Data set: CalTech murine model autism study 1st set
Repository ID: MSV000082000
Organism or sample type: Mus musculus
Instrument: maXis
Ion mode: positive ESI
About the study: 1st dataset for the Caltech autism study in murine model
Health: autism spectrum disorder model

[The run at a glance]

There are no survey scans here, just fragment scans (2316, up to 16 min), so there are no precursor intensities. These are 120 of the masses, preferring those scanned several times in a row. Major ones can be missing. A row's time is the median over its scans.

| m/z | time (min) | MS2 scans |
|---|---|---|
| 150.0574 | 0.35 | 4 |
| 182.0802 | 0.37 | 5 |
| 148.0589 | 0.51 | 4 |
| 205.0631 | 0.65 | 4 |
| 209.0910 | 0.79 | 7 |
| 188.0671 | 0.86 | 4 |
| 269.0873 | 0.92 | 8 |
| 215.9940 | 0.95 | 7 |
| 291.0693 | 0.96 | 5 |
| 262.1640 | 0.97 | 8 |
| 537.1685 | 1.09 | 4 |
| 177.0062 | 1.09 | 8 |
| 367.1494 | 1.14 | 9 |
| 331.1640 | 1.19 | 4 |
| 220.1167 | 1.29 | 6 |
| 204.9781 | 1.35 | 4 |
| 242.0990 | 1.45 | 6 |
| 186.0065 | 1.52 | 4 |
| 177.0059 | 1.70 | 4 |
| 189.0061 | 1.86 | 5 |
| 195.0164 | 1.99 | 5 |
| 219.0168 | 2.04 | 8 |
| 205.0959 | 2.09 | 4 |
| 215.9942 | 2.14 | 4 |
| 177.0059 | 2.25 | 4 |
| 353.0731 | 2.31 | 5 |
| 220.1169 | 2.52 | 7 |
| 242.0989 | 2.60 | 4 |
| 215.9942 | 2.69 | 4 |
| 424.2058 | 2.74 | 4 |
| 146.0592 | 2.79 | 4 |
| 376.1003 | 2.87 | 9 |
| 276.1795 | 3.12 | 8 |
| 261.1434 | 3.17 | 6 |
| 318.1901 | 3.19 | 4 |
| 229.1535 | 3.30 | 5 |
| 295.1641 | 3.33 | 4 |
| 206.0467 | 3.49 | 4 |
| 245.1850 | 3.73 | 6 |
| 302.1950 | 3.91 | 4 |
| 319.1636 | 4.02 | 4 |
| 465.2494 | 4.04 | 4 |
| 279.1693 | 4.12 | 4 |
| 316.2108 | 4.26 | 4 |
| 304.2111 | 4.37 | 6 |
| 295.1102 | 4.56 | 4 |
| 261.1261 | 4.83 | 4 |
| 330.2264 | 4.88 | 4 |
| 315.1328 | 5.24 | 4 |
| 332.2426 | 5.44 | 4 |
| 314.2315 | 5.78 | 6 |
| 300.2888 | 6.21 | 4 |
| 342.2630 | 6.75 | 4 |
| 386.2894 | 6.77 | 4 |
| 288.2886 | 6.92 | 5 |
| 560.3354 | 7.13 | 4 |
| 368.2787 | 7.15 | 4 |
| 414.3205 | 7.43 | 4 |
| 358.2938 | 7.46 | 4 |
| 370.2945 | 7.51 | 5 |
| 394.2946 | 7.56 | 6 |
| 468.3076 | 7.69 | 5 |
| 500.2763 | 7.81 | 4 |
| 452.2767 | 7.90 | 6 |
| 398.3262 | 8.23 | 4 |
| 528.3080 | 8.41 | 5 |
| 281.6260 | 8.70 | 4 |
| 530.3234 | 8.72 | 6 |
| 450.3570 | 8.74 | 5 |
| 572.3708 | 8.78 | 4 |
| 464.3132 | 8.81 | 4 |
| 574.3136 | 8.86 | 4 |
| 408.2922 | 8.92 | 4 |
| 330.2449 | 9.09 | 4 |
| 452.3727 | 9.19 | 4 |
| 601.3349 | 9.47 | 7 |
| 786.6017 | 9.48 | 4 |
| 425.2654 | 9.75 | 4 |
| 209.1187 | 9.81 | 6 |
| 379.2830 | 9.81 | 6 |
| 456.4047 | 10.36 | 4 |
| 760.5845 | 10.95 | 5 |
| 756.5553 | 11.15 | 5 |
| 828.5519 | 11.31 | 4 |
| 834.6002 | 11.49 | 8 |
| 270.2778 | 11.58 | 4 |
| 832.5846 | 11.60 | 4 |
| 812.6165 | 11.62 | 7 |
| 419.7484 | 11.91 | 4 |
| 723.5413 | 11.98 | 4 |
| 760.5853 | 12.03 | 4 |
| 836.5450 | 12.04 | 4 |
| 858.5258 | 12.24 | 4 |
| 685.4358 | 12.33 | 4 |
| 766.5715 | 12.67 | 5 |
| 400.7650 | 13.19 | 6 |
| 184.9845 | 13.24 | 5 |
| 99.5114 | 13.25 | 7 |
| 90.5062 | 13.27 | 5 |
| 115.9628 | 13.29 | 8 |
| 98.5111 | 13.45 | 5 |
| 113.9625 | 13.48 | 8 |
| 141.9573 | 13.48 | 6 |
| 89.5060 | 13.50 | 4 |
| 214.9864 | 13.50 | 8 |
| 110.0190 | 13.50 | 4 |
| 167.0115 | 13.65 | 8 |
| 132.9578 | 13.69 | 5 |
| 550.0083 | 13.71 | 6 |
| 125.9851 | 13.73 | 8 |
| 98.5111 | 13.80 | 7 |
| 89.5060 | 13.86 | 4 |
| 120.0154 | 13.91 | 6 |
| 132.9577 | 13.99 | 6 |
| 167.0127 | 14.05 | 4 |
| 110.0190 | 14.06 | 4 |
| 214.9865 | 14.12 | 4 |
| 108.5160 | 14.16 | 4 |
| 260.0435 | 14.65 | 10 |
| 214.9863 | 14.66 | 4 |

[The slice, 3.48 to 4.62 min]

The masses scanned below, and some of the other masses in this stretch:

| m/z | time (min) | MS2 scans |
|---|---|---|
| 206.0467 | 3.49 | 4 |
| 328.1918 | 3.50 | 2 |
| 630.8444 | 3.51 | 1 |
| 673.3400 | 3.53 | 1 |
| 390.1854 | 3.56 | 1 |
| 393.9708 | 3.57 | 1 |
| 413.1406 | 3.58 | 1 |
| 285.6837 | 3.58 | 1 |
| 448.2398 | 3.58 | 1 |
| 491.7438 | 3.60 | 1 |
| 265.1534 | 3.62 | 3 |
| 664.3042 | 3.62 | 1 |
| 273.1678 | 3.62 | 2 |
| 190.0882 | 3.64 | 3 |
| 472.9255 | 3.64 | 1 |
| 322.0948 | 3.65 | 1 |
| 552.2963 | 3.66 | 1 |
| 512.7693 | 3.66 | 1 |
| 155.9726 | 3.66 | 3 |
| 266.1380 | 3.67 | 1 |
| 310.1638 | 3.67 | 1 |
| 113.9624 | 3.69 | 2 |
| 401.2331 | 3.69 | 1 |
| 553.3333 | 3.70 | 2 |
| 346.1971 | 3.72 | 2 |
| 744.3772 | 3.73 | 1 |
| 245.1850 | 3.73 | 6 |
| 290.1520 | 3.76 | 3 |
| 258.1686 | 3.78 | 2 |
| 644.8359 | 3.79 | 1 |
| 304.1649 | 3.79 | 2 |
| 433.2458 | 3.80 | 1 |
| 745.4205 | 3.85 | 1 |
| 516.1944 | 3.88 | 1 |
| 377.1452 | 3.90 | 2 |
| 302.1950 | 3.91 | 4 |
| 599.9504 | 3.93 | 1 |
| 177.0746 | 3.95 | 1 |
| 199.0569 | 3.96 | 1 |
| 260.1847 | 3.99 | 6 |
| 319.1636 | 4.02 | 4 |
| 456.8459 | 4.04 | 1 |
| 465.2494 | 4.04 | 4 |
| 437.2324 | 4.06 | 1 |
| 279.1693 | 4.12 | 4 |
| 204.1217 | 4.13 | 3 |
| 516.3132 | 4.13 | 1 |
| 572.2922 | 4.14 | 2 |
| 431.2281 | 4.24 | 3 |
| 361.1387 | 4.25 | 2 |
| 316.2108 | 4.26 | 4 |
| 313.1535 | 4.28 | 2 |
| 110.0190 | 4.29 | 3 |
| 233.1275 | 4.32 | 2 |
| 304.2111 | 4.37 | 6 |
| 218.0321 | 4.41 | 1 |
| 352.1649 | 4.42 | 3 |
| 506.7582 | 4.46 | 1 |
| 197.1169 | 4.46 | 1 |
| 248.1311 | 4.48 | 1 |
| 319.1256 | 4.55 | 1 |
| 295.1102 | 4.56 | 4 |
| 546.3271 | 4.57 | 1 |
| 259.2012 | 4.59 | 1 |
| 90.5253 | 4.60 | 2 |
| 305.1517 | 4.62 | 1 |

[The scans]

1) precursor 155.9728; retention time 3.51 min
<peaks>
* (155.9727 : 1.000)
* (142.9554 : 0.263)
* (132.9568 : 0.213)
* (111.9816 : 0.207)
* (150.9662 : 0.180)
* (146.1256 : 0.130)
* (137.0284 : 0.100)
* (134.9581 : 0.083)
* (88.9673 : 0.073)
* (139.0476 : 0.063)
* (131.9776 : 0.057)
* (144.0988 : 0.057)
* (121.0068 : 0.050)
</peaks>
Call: Reads as inorganic or metal-containing ion.

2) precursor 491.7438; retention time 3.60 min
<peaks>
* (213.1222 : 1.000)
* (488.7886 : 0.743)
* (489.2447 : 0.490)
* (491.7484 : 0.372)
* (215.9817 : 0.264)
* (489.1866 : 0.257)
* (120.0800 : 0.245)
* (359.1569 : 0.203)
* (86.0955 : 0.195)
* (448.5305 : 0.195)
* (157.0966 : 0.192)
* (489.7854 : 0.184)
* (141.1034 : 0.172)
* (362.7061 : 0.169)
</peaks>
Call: By mass alone: 120.0800 C8H10N+, 86.0955 C5H12N+. Often a marker: 120.0800 (phenylalanine immonium), 86.0955 (leucine or isoleucine immonium); isomers are possible. Formula: undetermined. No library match.

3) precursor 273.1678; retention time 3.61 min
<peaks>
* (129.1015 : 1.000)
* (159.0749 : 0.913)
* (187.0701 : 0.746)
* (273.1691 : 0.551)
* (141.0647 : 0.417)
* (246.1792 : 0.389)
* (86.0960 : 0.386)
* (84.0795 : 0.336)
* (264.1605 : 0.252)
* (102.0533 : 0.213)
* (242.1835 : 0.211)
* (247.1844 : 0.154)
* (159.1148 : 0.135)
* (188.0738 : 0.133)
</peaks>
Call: By mass alone: 86.0960 C5H12N+, 84.0795 C5H10N+. Often a marker: 86.0960 (leucine or isoleucine immonium), 84.0795 (lysine or pipecolate immonium); isomers are possible. Formula: undetermined. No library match.

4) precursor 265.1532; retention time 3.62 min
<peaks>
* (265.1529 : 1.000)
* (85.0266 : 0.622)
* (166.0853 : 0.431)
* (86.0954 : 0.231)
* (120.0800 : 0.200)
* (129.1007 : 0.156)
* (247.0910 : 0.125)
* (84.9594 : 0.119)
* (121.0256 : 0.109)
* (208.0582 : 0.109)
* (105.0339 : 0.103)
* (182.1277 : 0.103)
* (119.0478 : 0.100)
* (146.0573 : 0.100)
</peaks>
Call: Ion formula probably C14H21N2O3+. This scan alone may not settle the call.

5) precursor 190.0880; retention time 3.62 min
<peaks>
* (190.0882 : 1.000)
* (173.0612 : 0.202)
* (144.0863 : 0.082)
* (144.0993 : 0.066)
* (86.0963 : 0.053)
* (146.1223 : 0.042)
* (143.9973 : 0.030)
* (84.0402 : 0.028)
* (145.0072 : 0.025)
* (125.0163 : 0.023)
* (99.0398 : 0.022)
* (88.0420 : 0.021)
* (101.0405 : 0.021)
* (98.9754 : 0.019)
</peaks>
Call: Neutral losses: NH3 to 173.0612. Ion formula probably C8H16NO2S+. This scan alone may not settle the call.

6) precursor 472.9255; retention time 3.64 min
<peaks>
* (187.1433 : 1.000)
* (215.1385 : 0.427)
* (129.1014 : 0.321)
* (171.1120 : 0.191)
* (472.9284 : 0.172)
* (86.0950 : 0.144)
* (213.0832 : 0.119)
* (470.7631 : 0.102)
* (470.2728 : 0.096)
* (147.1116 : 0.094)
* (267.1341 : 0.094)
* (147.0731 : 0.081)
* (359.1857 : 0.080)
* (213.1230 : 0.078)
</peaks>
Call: By mass alone: 147.1116 C6H15N2O2+, 86.0950 C5H12N+. Formula: undetermined. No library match.

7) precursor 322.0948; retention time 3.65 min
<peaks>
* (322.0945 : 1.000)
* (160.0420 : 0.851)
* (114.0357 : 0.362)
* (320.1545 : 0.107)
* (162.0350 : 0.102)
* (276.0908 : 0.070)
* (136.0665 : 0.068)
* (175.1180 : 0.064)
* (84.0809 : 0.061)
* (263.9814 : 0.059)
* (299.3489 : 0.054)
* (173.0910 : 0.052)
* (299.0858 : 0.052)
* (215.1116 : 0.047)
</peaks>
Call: Neutral losses: C6H10O5 to 160.0420. Ion formula probably C12H20NO7S+.

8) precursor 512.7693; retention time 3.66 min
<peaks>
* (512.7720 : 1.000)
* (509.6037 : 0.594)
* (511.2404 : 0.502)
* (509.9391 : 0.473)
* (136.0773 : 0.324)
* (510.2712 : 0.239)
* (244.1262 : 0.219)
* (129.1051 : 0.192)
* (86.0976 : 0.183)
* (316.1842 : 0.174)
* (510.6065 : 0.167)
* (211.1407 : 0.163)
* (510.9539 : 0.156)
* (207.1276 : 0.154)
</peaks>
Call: Formula: undetermined. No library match.

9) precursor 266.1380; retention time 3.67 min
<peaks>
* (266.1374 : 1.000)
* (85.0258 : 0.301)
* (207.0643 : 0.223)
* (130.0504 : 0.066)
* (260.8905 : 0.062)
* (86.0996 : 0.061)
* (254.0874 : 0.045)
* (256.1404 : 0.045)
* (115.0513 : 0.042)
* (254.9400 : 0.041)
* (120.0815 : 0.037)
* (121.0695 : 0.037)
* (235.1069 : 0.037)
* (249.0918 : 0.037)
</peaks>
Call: Neutral losses: C3H9N to 207.0643. Ion formula probably C14H20NO4+.

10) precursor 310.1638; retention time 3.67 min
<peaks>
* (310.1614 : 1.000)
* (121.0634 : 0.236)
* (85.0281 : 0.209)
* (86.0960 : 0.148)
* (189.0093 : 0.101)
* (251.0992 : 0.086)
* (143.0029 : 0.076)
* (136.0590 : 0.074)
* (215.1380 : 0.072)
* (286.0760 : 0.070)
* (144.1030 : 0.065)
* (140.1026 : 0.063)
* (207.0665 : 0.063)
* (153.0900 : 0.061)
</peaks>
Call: Ion formula probably C16H24NO5+. This scan alone may not settle the call.

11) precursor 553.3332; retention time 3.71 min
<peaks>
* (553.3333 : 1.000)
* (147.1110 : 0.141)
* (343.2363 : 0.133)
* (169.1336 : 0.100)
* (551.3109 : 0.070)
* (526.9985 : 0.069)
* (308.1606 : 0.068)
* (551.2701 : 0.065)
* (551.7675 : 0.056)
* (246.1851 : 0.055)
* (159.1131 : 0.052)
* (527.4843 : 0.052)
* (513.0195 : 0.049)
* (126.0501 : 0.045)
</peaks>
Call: By mass alone: 147.1110 C6H15N2O2+. Formula: undetermined. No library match.

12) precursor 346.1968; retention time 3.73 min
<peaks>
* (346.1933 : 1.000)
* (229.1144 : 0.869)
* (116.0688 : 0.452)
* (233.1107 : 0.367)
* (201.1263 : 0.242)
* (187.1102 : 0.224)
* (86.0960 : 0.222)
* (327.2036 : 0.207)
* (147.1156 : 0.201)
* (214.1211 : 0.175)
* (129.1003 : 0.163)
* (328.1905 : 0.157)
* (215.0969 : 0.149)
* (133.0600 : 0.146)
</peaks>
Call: By mass alone: 147.1156 C11H15+, 86.0960 C5H12N+. Often a marker: 86.0960 (leucine or isoleucine immonium); isomers are possible. Formula: undetermined. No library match.

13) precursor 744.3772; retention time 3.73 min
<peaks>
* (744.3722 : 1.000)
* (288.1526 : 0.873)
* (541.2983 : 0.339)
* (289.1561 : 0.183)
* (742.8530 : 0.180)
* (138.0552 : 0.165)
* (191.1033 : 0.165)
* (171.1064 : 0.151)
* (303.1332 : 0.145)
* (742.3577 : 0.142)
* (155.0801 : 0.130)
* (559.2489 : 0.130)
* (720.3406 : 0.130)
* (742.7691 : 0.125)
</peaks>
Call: Neutral losses: C8H13NO5 to 541.2983. Formula: undetermined. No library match.

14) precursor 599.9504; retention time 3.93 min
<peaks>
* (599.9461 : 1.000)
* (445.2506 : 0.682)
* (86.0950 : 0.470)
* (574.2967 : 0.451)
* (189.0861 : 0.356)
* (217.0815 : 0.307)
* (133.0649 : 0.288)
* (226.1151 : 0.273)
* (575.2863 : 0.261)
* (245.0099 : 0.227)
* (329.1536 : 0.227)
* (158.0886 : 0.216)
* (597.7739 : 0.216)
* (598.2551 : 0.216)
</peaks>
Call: By mass alone: 86.0950 C5H12N+. Often a marker: 86.0950 (leucine or isoleucine immonium); isomers are possible. Formula: undetermined. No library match.

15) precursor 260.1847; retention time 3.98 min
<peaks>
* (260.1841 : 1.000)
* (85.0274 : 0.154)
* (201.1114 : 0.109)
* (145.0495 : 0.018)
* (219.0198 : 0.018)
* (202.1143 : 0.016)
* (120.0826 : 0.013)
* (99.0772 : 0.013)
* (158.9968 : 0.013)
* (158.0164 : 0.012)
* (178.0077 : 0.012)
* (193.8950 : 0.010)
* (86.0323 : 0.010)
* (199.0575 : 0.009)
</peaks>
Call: Composition C13H26NO4+; not identified further. Likely class: Fatty Acyls.

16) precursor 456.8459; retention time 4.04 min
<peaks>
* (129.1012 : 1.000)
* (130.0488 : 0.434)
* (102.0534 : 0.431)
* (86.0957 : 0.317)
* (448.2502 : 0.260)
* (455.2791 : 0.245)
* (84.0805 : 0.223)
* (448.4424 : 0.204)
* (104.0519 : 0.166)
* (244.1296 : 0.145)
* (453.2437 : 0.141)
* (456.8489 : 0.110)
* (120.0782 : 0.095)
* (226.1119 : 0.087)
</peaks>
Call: By mass alone: 130.0488 C5H8NO3+, 102.0534 C4H8NO2+, 86.0957 C5H12N+, 84.0805 C5H10N+. Often a marker: 86.0957 (leucine or isoleucine immonium), 84.0805 (lysine or pipecolate immonium); isomers are possible. Formula: undetermined. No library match.

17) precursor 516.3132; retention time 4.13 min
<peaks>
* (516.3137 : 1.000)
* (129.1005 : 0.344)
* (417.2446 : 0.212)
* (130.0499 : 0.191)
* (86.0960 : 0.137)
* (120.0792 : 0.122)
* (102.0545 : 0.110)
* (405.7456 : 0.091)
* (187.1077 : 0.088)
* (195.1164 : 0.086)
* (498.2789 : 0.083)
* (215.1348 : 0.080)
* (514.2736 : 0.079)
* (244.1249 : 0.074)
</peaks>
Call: By mass alone: 130.0499 C5H8NO3+, 120.0792 C8H10N+, 102.0545 C4H8NO2+, 86.0960 C5H12N+. Often a marker: 120.0792 (phenylalanine immonium), 86.0960 (leucine or isoleucine immonium); isomers are possible. Formula: undetermined. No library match.

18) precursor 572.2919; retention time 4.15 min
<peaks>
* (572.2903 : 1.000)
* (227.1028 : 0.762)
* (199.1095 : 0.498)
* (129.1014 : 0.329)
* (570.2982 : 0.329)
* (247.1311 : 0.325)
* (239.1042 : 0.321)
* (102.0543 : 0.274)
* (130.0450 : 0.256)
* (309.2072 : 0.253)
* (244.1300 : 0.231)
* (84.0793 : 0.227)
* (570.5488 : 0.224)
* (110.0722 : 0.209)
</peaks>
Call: By mass alone: 102.0543 C4H8NO2+, 84.0793 C5H10N+. Often a marker: 84.0793 (lysine or pipecolate immonium); isomers are possible. Formula: undetermined. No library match.

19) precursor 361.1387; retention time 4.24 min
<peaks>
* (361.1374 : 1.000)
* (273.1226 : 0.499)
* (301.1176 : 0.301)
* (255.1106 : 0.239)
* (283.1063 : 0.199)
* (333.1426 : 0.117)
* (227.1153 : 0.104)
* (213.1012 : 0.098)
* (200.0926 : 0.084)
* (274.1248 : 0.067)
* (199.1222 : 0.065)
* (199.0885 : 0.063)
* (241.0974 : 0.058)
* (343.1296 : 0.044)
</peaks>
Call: Assigned ions: 301.1176 C16H17N2O4+, 273.1226 C15H17N2O3+. Ion C18H21N2O6+, likely [M+H]+ of C18H20N2O6; structure open.
Ranked candidates for C18H20N2O6 [M+H]+:
- CC1=C(CCC(=O)O)C(=Cc2[nH]c(C=O)c(C)c2CCC(=O)O)NC1=O (in silico), p=0.09
- Cc1c(-c2[nH]c(C=O)c(CCC(=O)O)c2C)[nH]c(C=O)c1CCC(=O)O (in silico), p=0.03
- Cc1c(C=O)[nH]c(-c2[nH]c(C=O)c(C)c2CCC(=O)O)c1CCC(=O)O (in silico), p=0.03
- other, p=0.85

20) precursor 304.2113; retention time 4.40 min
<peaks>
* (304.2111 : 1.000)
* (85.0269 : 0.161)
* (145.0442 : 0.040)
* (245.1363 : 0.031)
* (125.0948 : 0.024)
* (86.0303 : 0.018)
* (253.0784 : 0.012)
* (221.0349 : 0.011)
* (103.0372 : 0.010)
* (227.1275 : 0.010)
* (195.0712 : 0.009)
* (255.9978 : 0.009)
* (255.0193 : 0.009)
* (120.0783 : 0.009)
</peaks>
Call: acylcarnitine; CAR 8:0;O; C15H29NO5; [M+H]+.

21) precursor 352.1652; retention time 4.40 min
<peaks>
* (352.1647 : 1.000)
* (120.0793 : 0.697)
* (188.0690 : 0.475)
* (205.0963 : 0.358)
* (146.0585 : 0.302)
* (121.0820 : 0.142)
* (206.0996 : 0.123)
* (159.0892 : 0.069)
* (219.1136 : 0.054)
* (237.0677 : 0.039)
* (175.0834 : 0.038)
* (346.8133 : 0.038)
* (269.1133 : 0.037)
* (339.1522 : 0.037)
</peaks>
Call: Fragment formulas: 188.0690 C11H10NO2+, 120.0793 C8H10N+. C20H21N3O3, [M+H]+: H-phe-trp-oh or an isomer (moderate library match). NC(Cc1ccccc1)C(=O)NC(Cc1c[nH]c2ccccc12)C(=O)O. Compound class: Organic acids and derivatives > Carboxylic acids and derivatives.

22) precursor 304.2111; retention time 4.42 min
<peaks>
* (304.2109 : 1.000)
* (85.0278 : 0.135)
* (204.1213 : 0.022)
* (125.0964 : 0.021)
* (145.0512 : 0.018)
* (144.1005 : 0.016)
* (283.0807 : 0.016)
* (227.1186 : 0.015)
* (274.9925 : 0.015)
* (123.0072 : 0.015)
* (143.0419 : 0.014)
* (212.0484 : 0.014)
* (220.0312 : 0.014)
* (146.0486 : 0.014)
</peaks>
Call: Lipid: CAR 8:0;O (C15H29NO5, [M+H]+).

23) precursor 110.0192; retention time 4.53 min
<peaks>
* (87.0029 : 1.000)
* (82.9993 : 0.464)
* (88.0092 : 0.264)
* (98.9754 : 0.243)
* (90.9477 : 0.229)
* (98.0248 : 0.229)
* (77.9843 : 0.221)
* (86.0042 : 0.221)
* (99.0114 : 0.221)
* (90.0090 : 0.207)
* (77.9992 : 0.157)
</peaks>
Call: Reads as inorganic or metal-containing ion. This scan alone may not settle the call.

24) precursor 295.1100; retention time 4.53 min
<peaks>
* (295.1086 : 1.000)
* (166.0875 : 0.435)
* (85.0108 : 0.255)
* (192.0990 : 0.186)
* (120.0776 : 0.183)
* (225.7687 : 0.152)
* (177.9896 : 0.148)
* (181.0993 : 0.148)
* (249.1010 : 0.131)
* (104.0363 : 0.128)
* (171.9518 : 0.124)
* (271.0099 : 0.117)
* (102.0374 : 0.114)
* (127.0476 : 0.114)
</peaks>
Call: Ion formula probably C14H19N2O3S+. This scan alone may not settle the call.

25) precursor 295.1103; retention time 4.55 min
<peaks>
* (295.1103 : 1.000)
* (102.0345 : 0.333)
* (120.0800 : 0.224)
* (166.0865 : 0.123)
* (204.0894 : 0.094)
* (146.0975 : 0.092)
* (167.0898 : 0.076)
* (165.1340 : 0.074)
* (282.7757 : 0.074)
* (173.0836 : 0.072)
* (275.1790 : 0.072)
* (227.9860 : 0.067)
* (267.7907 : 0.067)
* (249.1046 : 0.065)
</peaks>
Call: Neutral losses: CH2O2 to 249.1046. Ion formula probably C14H19N2O3S+. This scan alone may not settle the call.

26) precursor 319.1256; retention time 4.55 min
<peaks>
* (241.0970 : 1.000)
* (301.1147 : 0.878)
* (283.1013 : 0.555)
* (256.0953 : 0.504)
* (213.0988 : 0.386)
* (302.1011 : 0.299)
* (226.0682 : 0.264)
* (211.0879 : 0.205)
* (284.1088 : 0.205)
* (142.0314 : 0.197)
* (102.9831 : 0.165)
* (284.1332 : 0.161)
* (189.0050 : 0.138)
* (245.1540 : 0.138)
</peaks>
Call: Neutral losses: H2O to 301.1147. Formula: undetermined. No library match.

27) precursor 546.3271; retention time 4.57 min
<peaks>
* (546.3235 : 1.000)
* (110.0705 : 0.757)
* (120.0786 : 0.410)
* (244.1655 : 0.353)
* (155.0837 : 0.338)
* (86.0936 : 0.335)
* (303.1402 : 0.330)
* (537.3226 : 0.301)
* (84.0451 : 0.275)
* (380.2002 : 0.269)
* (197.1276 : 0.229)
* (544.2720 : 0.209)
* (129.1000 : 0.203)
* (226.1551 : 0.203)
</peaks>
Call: Ion formula probably C28H44N5O6+. This spectrum alone may not be enough to confirm it.

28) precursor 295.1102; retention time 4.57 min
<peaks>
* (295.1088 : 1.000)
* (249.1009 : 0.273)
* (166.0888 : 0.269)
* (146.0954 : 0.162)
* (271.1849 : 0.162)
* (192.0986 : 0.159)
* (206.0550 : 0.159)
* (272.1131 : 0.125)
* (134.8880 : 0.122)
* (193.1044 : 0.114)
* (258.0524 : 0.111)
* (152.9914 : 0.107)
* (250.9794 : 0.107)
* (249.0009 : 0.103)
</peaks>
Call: Ion formula probably C14H19N2O3S+. This scan alone may not settle the call.

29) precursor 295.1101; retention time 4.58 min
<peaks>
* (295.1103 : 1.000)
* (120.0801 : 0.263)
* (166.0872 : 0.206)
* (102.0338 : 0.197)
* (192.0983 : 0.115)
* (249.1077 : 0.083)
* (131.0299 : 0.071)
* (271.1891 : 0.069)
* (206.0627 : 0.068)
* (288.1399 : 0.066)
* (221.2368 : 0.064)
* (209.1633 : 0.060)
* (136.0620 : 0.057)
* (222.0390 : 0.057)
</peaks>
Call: Ion C14H19N2O3S+, likely [M+H]+ of C14H18N2O3S; structure open.

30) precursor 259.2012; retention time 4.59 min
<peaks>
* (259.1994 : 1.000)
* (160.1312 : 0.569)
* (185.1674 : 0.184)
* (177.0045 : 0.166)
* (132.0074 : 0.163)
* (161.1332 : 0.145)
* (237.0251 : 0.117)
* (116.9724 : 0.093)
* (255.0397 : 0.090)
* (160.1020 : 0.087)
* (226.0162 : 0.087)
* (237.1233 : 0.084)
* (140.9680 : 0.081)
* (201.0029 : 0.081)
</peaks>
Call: Ion formula probably C13H27N2O3+. This scan alone may not settle the call.

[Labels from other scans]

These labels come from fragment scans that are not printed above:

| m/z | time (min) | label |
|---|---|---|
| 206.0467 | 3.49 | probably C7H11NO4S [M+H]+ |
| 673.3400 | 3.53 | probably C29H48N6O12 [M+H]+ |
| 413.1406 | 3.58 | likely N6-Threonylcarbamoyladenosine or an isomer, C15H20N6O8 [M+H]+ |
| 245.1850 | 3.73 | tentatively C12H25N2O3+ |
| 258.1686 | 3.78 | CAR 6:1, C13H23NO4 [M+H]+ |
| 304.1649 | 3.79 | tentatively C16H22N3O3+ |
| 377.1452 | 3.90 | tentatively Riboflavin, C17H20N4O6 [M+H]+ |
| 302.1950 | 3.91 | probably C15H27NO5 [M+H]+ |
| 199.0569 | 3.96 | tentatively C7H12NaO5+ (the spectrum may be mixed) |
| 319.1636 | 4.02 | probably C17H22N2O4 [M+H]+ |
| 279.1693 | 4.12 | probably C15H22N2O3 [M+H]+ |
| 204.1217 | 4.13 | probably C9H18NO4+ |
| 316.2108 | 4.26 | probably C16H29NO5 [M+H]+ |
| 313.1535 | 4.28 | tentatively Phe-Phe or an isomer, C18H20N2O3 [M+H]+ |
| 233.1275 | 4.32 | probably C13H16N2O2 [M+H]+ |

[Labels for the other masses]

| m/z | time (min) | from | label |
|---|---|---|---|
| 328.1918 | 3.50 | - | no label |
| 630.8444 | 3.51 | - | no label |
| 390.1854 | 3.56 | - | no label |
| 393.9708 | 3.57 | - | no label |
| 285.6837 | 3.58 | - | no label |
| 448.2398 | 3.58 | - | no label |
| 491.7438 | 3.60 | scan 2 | no label |
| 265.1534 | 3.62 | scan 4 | tentatively C14H21N2O3+ |
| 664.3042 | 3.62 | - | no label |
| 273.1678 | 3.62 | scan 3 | no label |
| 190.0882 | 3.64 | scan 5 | tentatively C8H16NO2S+ |
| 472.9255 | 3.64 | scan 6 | no label |
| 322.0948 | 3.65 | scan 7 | tentatively C12H20NO7S+ |
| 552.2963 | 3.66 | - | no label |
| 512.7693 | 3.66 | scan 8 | no label |
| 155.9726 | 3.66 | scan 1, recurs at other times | probably an inorganic or metal-containing ion (perhaps background, or a peak's tail) |
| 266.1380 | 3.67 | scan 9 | tentatively C14H20NO4+ |
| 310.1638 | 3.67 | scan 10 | tentatively C16H24NO5+ |
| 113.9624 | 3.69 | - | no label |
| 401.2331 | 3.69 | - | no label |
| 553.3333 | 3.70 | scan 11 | no label |
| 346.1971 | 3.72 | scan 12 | no label |
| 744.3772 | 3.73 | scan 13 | no label |
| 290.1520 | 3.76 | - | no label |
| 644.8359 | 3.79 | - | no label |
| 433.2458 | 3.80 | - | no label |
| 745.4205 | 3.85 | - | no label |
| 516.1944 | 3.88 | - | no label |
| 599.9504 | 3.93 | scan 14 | no label |
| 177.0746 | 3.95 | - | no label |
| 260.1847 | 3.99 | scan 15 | C13H26NO4+ |
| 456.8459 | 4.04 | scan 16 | no label |
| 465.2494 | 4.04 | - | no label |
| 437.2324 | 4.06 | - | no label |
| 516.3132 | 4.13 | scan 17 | no label |
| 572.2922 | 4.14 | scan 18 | no label |
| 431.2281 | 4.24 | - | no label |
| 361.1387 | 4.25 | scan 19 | probably C18H20N2O6 [M+H]+ |
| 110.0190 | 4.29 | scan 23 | probably an inorganic or metal-containing ion |
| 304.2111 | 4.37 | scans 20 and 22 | CAR 8:0;O, C15H29NO5 [M+H]+ |
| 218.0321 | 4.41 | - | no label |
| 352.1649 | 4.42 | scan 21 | tentatively H-phe-trp-oh or an isomer, C20H21N3O3 [M+H]+ |
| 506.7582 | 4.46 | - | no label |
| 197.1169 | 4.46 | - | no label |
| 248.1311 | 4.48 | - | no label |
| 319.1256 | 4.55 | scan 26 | no label |
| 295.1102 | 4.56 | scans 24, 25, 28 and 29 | probably C14H18N2O3S [M+H]+ |
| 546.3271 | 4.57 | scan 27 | tentatively C28H44N5O6+ |
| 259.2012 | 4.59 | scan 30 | tentatively C13H27N2O3+ |
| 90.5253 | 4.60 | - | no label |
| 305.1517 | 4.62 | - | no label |